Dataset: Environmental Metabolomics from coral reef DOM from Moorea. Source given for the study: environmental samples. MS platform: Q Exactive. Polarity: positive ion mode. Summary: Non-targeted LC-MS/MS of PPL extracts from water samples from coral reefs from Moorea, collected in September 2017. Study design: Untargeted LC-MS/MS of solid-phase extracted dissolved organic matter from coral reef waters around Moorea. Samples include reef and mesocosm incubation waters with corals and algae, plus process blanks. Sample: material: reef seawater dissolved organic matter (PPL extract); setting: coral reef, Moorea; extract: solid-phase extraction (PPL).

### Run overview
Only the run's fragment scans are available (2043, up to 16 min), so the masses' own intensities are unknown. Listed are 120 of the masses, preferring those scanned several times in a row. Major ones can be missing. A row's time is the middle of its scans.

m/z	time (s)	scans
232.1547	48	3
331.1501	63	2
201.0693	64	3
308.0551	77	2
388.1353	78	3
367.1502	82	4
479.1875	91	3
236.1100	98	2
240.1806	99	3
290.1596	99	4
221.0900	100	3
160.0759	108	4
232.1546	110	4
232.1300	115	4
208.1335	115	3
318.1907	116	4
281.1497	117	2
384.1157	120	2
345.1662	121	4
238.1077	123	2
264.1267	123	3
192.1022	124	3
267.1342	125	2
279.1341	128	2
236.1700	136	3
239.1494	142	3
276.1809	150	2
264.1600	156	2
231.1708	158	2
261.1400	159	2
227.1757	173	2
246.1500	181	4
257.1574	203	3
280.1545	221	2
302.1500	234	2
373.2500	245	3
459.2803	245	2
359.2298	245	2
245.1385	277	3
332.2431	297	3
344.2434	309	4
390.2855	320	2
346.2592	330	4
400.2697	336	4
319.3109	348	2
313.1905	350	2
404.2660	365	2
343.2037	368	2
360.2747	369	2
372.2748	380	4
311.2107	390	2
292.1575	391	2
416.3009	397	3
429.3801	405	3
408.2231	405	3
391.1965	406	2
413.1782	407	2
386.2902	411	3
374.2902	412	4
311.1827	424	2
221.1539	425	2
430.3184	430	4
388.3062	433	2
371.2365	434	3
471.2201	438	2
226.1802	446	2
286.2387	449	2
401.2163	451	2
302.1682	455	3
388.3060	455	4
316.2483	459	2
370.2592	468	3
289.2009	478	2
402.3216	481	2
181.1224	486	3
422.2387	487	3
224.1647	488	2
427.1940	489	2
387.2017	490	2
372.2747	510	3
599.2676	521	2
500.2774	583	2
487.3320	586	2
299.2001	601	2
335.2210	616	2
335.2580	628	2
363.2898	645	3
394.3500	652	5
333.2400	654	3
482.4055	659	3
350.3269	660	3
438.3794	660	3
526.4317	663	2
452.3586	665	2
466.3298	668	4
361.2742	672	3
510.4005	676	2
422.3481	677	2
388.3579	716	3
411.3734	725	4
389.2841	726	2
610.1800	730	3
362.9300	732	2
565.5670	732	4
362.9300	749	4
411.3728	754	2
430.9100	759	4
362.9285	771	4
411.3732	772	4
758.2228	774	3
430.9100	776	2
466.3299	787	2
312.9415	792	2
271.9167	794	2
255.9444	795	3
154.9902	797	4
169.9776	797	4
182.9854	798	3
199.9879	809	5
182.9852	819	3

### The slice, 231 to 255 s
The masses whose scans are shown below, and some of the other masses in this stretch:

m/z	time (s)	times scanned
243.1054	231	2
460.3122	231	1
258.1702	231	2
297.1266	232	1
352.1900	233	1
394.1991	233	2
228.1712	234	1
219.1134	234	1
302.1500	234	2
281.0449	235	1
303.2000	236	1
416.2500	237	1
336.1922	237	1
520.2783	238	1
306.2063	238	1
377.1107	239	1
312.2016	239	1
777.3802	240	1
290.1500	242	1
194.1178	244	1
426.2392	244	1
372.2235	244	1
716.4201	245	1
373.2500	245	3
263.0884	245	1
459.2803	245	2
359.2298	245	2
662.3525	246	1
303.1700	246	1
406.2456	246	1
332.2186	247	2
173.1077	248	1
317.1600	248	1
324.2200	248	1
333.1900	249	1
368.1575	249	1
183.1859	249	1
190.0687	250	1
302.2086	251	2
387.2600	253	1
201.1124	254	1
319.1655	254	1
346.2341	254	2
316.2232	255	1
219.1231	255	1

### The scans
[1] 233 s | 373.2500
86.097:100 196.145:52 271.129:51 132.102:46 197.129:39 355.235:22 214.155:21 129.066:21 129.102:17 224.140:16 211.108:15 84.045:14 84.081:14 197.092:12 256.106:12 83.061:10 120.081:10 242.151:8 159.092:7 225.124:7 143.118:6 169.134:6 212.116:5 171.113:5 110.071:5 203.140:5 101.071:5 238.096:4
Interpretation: Fragments with one fitting formula: 171.113 C8H15N2O2+, 169.134 C9H17N2O+, 159.092 C10H11N2+, 143.118 C7H15N2O+, 132.102 C6H14NO2+, 129.102 C6H13N2O+, 129.066 C5H9N2O2+, 120.081 C8H10N+, 110.071 C5H8N3+, 86.097 C5H12N+, 84.081 C5H10N+, 84.045 C4H6NO+, 83.061 C4H7N2+. Often a marker: 86.097 (leucine or isoleucine immonium); isomers are possible.

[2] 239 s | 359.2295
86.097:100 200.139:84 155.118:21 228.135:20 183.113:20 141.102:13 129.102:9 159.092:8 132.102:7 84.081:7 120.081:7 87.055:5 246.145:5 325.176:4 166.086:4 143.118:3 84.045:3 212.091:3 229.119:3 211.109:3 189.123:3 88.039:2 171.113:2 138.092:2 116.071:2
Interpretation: [M+H]+ of C16H30N4O5; a weak lead is Asn-Leu-Ile, CCC(C)C(NC(=O)C(CC(C)C)NC(=O)C(N)CC(N)=O)C(=O)O or something close to it. Class: Polypeptides.
Peaks: m/z 84.081 C5H10N+; m/z 86.097 C5H12N+; m/z 87.055 C3H7N2O+; m/z 120.081 C8H10N+; m/z 129.102 C6H13N2O+; m/z 132.102 C6H14NO2+; m/z 141.102 C7H13N2O+; m/z 155.118 C8H15N2O+; m/z 159.092 C10H11N2+; m/z 166.086 C9H12NO2+ loss of C7H19N3O3; m/z 183.113 C9H15N2O2+ loss of C7H16N2O3; m/z 200.139 C9H18N3O2+ loss of C7H13NO3; m/z 228.135 C10H18N3O3+ loss of C6H13NO2; m/z 246.145 C10H20N3O4+ loss of C6H11NO

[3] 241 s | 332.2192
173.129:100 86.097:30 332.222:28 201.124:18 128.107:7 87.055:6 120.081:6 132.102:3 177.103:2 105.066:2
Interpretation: Ion C15H30N3O5+, likely [M+H]+ of C15H29N3O5; structure open. Class: Carboxylic acids and derivatives.
Peaks: m/z 86.097 C5H12N+; m/z 87.055 C3H7N2O+; m/z 120.081 C8H10N+; m/z 128.107 C7H14NO+; m/z 173.129 C8H17N2O2+ loss of C7H13NO3; m/z 201.124 C9H17N2O3+ loss of C6H13NO2; m/z 332.222 C15H30N3O5+ (precursor)
Possible structures for C15H29N3O5 [M+H]+ (probability): 0.16 Ser-Ile-Ile, CCC(C)C(NC(=O)C(NC(=O)C(N)CO)C(C)CC)C(=O)O; 0.10 Ser-Ile-Leu, CCC(C)C(NC(=O)C(N)CO)C(=O)NC(CC(C)C)C(=O)O; 0.04 Ser-Leu-Leu, CC(C)CC(NC(=O)C(CC(C)C)NC(=O)C(N)CO)C(=O)O; 0.04 Ser-Leu-Ile, CCC(C)C(NC(=O)C(CC(C)C)NC(=O)C(N)CO)C(=O)O; 0.66 none of these

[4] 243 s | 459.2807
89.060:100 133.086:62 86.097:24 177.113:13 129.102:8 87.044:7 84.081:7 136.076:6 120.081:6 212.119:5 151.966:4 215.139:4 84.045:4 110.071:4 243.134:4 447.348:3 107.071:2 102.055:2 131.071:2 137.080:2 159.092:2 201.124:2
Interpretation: Fragments with one fitting formula: 136.076 C8H10NO+, 133.086 C6H13O3+, 129.102 C6H13N2O+, 120.081 C8H10N+, 89.060 C4H9O2+, 87.044 C4H7O2+, 86.097 C5H12N+, 84.081 C5H10N+. Often a marker: 133.086 (polyethylene glycol unit), 89.060 (polyethylene glycol unit), 86.097 (leucine or isoleucine immonium); isomers are possible.

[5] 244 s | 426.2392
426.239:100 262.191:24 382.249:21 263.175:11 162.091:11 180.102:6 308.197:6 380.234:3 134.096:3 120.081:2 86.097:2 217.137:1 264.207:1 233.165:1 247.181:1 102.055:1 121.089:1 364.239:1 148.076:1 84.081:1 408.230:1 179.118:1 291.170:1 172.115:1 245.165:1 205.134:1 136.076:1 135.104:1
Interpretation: Level 4: C24H31N3O4 | [M+H]+.
Peaks: m/z 84.081 C5H10N+; m/z 86.097 C5H12N+; m/z 102.055 C4H8NO2+; m/z 120.081 C8H10N+; m/z 134.096 C9H12N+; m/z 148.076 C9H10NO+; m/z 162.091 C10H12NO+; m/z 180.102 C10H14NO2+; m/z 233.165 C14H21N2O+ loss of C10H11NO3; m/z 247.181 C15H23N2O+ loss of C9H9NO3; m/z 262.191 C15H24N3O+ loss of C9H8O3; m/z 263.175 C15H23N2O2+ loss of C9H9NO2; m/z 264.207 C15H26N3O+ loss of C9H6O3; m/z 308.197 C16H26N3O3+ loss of C8H6O; m/z 364.239 C23H30N3O+ loss of CH2O3; m/z 380.234 C23H30N3O2+ loss of CH2O2; m/z 382.249 C23H32N3O2+ loss of CO2; m/z 408.230 C24H30N3O3+ loss of H2O; m/z 426.239 C24H32N3O4+ (precursor)

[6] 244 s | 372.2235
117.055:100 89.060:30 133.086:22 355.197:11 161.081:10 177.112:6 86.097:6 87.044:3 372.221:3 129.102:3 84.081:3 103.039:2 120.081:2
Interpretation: [M+NH4]+ of C15H30O9, probably COC(=O)COCCOCCOCCOCCOCCOCCO. Class: Carboxylic acids and derivatives.
Peaks: m/z 89.060 C4H9O2+ from *CCOCCO; m/z 117.055 C5H9O3+; m/z 133.086 C6H13O3+ from *CCOCCOCCO; m/z 161.081 C7H13O4+; m/z 177.112 C8H17O4+ from *CCOCCOCCOCCO; m/z 355.197 C15H31O9+ loss of NH3; m/z 372.221 C15H34NO9+ (precursor)
Possible structures for C15H30O9 [M+NH4]+ (probability): 0.73 COC(=O)COCCOCCOCCOCCOCCOCCO; 0.05 O=C(O)CCOCCOCCOCCOCCOCCOCCO; 0.22 none of these

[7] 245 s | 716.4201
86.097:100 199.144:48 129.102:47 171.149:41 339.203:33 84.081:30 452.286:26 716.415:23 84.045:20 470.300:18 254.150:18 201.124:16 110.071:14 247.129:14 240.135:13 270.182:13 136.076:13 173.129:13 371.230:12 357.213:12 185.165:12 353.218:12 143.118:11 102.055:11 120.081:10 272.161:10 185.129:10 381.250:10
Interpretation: Best ion formula, uncertain: C32H58N7O11+.
Peaks: m/z 84.045 C4H6NO+; m/z 84.081 C5H10N+; m/z 86.097 C5H12N+; m/z 102.055 C4H8NO2+; m/z 110.071 C5H8N3+; m/z 120.081 C8H10N+; m/z 129.102 C6H13N2O+; m/z 136.076 C8H10NO+; m/z 143.118 C7H15N2O+; m/z 171.149 C9H19N2O+; m/z 173.129 C8H17N2O2+; m/z 185.129 C9H17N2O2+; m/z 185.165 C10H21N2O+; m/z 199.144 C10H19N2O2+; m/z 201.124 C9H17N2O3+; m/z 240.135 C11H18N3O3+; m/z 247.129 C10H19N2O5+; m/z 254.150 C12H20N3O3+; m/z 270.182 C13H24N3O3+; m/z 470.300 C24H42N2O7+•; m/z 716.415 C32H58N7O11+ (precursor)
Possible structures for C32H57N7O11 [M+H]+ (probability): 0.06 CC(=O)NC(C(=O)NC(CCCCN)C(=O)NC(CCC(=O)O)C(=O)NC(CO)C(=O)NC(CC(C)C)C(=O)NC(C(=O)O)C(C)C)C(C)C; 0.05 CC(C)CC(N)C(=O)NC(C(=O)NC(CC(C)C)C(=O)NC(CC(=O)O)C(=O)NC(CCC(=O)O)C(=O)NC(CCCCN)C(=O)O)C(C)C; 0.05 CCC(C)C(NC(=O)C(CCCCN)NC(=O)C(N)CCC(=O)O)C(=O)NC(C(=O)NC(C(=O)NC(CCC(=O)O)C(=O)O)C(C)C)C(C)C (in silico); 0.84 none of these

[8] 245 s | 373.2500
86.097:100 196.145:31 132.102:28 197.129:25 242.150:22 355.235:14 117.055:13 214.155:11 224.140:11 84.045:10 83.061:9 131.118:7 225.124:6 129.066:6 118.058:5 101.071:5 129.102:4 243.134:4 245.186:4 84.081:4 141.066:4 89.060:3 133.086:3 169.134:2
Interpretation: Best ion formula, uncertain: C22H33N2O3+.
Peaks: m/z 83.061 C4H7N2+; m/z 84.045 C4H6NO+; m/z 86.097 C5H12N+; m/z 101.071 C4H9N2O+; m/z 117.055 C5H9O3+; m/z 129.066 C5H9N2O2+; m/z 129.102 C6H13N2O+; m/z 131.118 C6H15N2O+; m/z 132.102 C6H14NO2+; m/z 197.129 C10H17N2O2+ loss of C12H16O; m/z 224.140 C13H20O3+•; m/z 225.124 C11H17N2O3+ loss of C11H16

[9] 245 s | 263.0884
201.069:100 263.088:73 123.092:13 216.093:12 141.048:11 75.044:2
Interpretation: Tentative formulas, best first: C10H19N2O2S2+ 0.79. Assuming C10H19N2O2S2+: assigned ions: 201.069 C8H13N2O2S+, 141.048 C6H9N2S+, 123.092 C7H11N2+.

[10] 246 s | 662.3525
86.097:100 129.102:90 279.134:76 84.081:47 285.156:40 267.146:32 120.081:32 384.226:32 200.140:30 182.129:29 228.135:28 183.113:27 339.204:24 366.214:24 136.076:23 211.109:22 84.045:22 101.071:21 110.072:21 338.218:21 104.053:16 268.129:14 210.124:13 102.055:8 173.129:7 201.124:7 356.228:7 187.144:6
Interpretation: Ion C31H48N7O9+, likely [M+H]+ of C31H47N7O9; structure open.
Peaks: m/z 84.045 C4H6NO+; m/z 84.081 C5H10N+; m/z 86.097 C5H12N+; m/z 101.071 C4H9N2O+; m/z 102.055 C4H8NO2+; m/z 110.072 C5H8N3+; m/z 120.081 C8H10N+; m/z 129.102 C6H13N2O+; m/z 136.076 C8H10NO+; m/z 173.129 C8H17N2O2+; m/z 182.129 C9H16N3O+; m/z 183.113 C9H15N2O2+; m/z 187.144 C9H19N2O2+; m/z 200.140 C9H18N3O2+; m/z 201.124 C9H17N2O3+; m/z 210.124 C10H16N3O2+; m/z 211.109 C10H15N2O3+; m/z 228.135 C10H18N3O3+; m/z 267.146 C12H19N4O3+; m/z 268.129 C12H18N3O4+; m/z 339.204 C16H27N4O4+
Possible structures for C31H47N7O9 [M+H]+ (probability): 0.19 CC(C)C(NC(=O)C(N)CCC(N)=O)C(=O)NCC(=O)NC(C(=O)N1CCCC1C(=O)NC(Cc1ccc(O)cc1)C(=O)O)C(C)C (in silico); 0.81 none of these

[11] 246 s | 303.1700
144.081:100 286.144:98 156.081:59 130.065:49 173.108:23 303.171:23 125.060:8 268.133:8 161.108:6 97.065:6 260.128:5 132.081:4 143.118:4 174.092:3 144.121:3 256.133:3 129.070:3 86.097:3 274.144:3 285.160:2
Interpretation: Ion C17H23N2O3+, likely [M+H]+ of C17H22N2O3; structure open.
Peaks: m/z 97.065 C6H9O+; m/z 125.060 C7H9O2+ loss of C10H14N2O; m/z 130.065 C9H8N+ loss of C8H15NO3; m/z 132.081 C9H10N+ loss of C8H13NO3; m/z 144.081 C10H10N+ loss of C7H13NO3; m/z 156.081 C11H10N+ loss of C6H13NO3; m/z 161.108 C10H13N2+ loss of C7H10O3; m/z 173.108 C11H13N2+ loss of C6H10O3; m/z 260.128 C15H18NO3+ loss of C2H5N; m/z 268.133 C17H18NO2+ loss of H2O + NH3; m/z 286.144 C17H20NO3+ loss of NH3; m/z 303.171 C17H23N2O3+ (precursor)

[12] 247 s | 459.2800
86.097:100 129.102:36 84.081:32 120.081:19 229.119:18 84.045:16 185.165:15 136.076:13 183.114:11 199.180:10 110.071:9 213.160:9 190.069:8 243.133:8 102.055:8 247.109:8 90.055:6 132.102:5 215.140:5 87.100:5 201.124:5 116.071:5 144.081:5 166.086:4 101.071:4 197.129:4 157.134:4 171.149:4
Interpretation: Fragments with one fitting formula: 136.076 C8H10NO+, 132.102 C6H14NO2+, 129.102 C6H13N2O+, 120.081 C8H10N+, 110.071 C5H8N3+, 102.055 C4H8NO2+, 90.055 C3H8NO2+, 86.097 C5H12N+, 84.081 C5H10N+, 84.045 C4H6NO+. Often a marker: 120.081 (phenylalanine immonium), 86.097 (leucine or isoleucine immonium), 84.081 (lysine or pipecolate immonium); isomers are possible.

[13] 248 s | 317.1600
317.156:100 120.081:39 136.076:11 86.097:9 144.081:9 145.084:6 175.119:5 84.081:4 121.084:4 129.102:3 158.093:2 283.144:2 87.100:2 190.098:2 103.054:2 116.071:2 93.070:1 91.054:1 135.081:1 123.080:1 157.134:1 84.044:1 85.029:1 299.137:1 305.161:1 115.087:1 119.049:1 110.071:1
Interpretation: Fragments with one fitting formula: 144.081 C10H10N+, 136.076 C8H10NO+, 129.102 C6H13N2O+, 120.081 C8H10N+, 86.097 C5H12N+, 84.081 C5H10N+. Often a marker: 136.076 (tyrosine immonium), 120.081 (phenylalanine immonium), 86.097 (leucine or isoleucine immonium); isomers are possible.

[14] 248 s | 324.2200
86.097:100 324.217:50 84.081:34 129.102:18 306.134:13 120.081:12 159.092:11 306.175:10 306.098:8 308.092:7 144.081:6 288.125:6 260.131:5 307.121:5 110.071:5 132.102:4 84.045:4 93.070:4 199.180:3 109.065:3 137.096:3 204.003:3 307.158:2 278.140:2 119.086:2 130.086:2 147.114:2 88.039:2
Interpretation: Fragments with one fitting formula: 159.092 C10H11N2+, 120.081 C8H10N+, 86.097 C5H12N+, 84.081 C5H10N+. Often a marker: 86.097 (leucine or isoleucine immonium), 84.081 (lysine or pipecolate immonium); isomers are possible.

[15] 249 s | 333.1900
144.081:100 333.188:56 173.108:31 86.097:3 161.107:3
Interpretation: Best ion formula, uncertain: C14H30NaO7+. This ion alone may not settle the call. Much of the strong signal is not assigned to this ion.

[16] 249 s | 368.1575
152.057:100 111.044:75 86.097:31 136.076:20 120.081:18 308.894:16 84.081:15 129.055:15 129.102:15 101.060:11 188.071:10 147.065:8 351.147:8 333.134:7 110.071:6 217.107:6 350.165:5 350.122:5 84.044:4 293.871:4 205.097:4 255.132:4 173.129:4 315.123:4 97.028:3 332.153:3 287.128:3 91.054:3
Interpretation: Fragments with one fitting formula: 136.076 C8H10NO+, 129.102 C6H13N2O+, 129.055 C6H9O3+, 120.081 C8H10N+, 111.044 C6H7O2+, 110.071 C5H8N3+, 101.060 C5H9O2+, 86.097 C5H12N+, 84.081 C5H10N+. Often a marker: 136.076 (tyrosine immonium), 120.081 (phenylalanine immonium), 86.097 (leucine or isoleucine immonium); isomers are possible.

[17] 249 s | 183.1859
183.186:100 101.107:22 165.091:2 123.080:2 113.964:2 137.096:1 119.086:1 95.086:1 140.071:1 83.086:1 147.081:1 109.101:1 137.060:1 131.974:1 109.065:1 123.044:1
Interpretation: Ion C11H23N2+, likely [M+H]+ of C11H22N2; structure open.
Peaks: m/z 83.086 C6H11+ loss of C5H12N2; m/z 95.086 C7H11+ loss of C4H12N2; m/z 101.107 C5H13N2+ loss of C6H10; m/z 183.186 C11H23N2+ (precursor)

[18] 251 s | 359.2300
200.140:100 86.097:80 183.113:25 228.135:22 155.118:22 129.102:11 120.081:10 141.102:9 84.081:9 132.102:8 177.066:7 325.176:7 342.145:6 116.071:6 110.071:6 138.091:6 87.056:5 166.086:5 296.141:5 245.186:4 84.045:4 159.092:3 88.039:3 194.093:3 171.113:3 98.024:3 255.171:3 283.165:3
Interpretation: [M+H]+ of C16H30N4O5; a weak lead is Asn-Leu-Ile, CCC(C)C(NC(=O)C(CC(C)C)NC(=O)C(N)CC(N)=O)C(=O)O or something close to it. Class: Polypeptides.
Peaks: m/z 84.045 C4H6NO+; m/z 84.081 C5H10N+; m/z 86.097 C5H12N+; m/z 87.056 C3H7N2O+; m/z 110.071 C5H8N3+; m/z 116.071 C5H10NO2+; m/z 120.081 C8H10N+; m/z 129.102 C6H13N2O+; m/z 132.102 C6H14NO2+; m/z 138.091 C8H12NO+; m/z 141.102 C7H13N2O+; m/z 155.118 C8H15N2O+; m/z 166.086 C9H12NO2+ loss of C7H19N3O3; m/z 177.066 C9H9N2O2+; m/z 183.113 C9H15N2O2+ loss of C7H16N2O3; m/z 200.140 C9H18N3O2+ loss of C7H13NO3; m/z 228.135 C10H18N3O3+ loss of C6H13NO2; m/z 245.186 C12H25N2O3+ loss of C4H6N2O2

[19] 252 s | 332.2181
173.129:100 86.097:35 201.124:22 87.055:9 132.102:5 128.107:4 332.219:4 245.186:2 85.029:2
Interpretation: Ion C15H30N3O5+, likely [M+H]+ of C15H29N3O5; structure open. Class: Carboxylic acids and derivatives.
Peaks: m/z 86.097 C5H12N+; m/z 87.055 C3H7N2O+; m/z 128.107 C7H14NO+; m/z 132.102 C6H14NO2+; m/z 173.129 C8H17N2O2+ loss of C7H13NO3; m/z 201.124 C9H17N2O3+ loss of C6H13NO2; m/z 332.219 C15H30N3O5+ (precursor)
Possible structures for C15H29N3O5 [M+H]+ (probability): 0.16 Ser-Ile-Ile, CCC(C)C(NC(=O)C(NC(=O)C(N)CO)C(C)CC)C(=O)O; 0.10 Ser-Ile-Leu, CCC(C)C(NC(=O)C(N)CO)C(=O)NC(CC(C)C)C(=O)O; 0.04 Ser-Leu-Leu, CC(C)CC(NC(=O)C(CC(C)C)NC(=O)C(N)CO)C(=O)O; 0.04 Ser-Leu-Ile, CCC(C)C(NC(=O)C(CC(C)C)NC(=O)C(N)CO)C(=O)O; 0.66 none of these

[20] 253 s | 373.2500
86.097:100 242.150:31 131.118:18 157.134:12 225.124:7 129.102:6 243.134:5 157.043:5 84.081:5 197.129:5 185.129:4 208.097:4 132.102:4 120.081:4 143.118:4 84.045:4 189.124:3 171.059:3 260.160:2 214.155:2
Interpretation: Fragments with one fitting formula: 157.134 C8H17N2O+, 131.118 C6H15N2O+, 129.102 C6H13N2O+, 86.097 C5H12N+. Often a marker: 86.097 (leucine or isoleucine immonium); isomers are possible.

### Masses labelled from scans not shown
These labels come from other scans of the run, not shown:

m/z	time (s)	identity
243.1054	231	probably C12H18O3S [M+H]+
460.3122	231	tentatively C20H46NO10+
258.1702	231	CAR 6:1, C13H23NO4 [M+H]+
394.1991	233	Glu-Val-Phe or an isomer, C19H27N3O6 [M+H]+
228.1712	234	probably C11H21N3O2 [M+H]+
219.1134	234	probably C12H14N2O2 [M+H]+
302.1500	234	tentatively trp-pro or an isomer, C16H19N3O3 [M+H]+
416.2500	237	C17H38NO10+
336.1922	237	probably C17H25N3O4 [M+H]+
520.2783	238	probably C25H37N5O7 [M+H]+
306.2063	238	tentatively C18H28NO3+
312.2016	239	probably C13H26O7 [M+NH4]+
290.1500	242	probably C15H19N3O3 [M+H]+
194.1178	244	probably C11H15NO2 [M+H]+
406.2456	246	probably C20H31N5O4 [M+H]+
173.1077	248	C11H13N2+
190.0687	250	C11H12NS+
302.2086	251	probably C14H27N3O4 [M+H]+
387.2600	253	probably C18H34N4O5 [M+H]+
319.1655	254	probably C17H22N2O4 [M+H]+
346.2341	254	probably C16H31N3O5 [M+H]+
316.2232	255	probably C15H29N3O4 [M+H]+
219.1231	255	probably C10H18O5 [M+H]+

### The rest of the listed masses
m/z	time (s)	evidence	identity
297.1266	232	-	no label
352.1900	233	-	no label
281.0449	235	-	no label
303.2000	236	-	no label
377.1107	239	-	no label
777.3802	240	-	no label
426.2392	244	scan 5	probably C24H31N3O4 [M+H]+
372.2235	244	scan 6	likely COC(=O)COCCOCCOCCOCCOCCOCCO, C15H30O9 [M+NH4]+, usually a lab contaminant
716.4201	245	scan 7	tentatively C32H58N7O11+
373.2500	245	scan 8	tentatively C22H33N2O3+
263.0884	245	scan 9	no label
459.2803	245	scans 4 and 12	no label
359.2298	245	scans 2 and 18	tentatively Asn-Leu-Ile or an isomer, C16H30N4O5 [M+H]+
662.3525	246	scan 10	probably C31H47N7O9 [M+H]+
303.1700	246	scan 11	probably C17H22N2O3 [M+H]+
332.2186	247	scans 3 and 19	probably C15H29N3O5 [M+H]+
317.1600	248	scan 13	no label
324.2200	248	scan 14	no label
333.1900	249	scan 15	tentatively C14H30NaO7+ (the spectrum may be mixed)
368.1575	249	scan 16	no label
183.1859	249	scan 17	probably C11H22N2 [M+H]+
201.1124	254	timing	probably [M+H-H2O]+ of the molecule that gives 219.1231 (C10H18O5)

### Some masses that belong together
- At 255 s, 2 masses probably come from one molecule, C10H18O5: 219.1231 [M+H]+ and 201.1124 [M+H-H2O]+.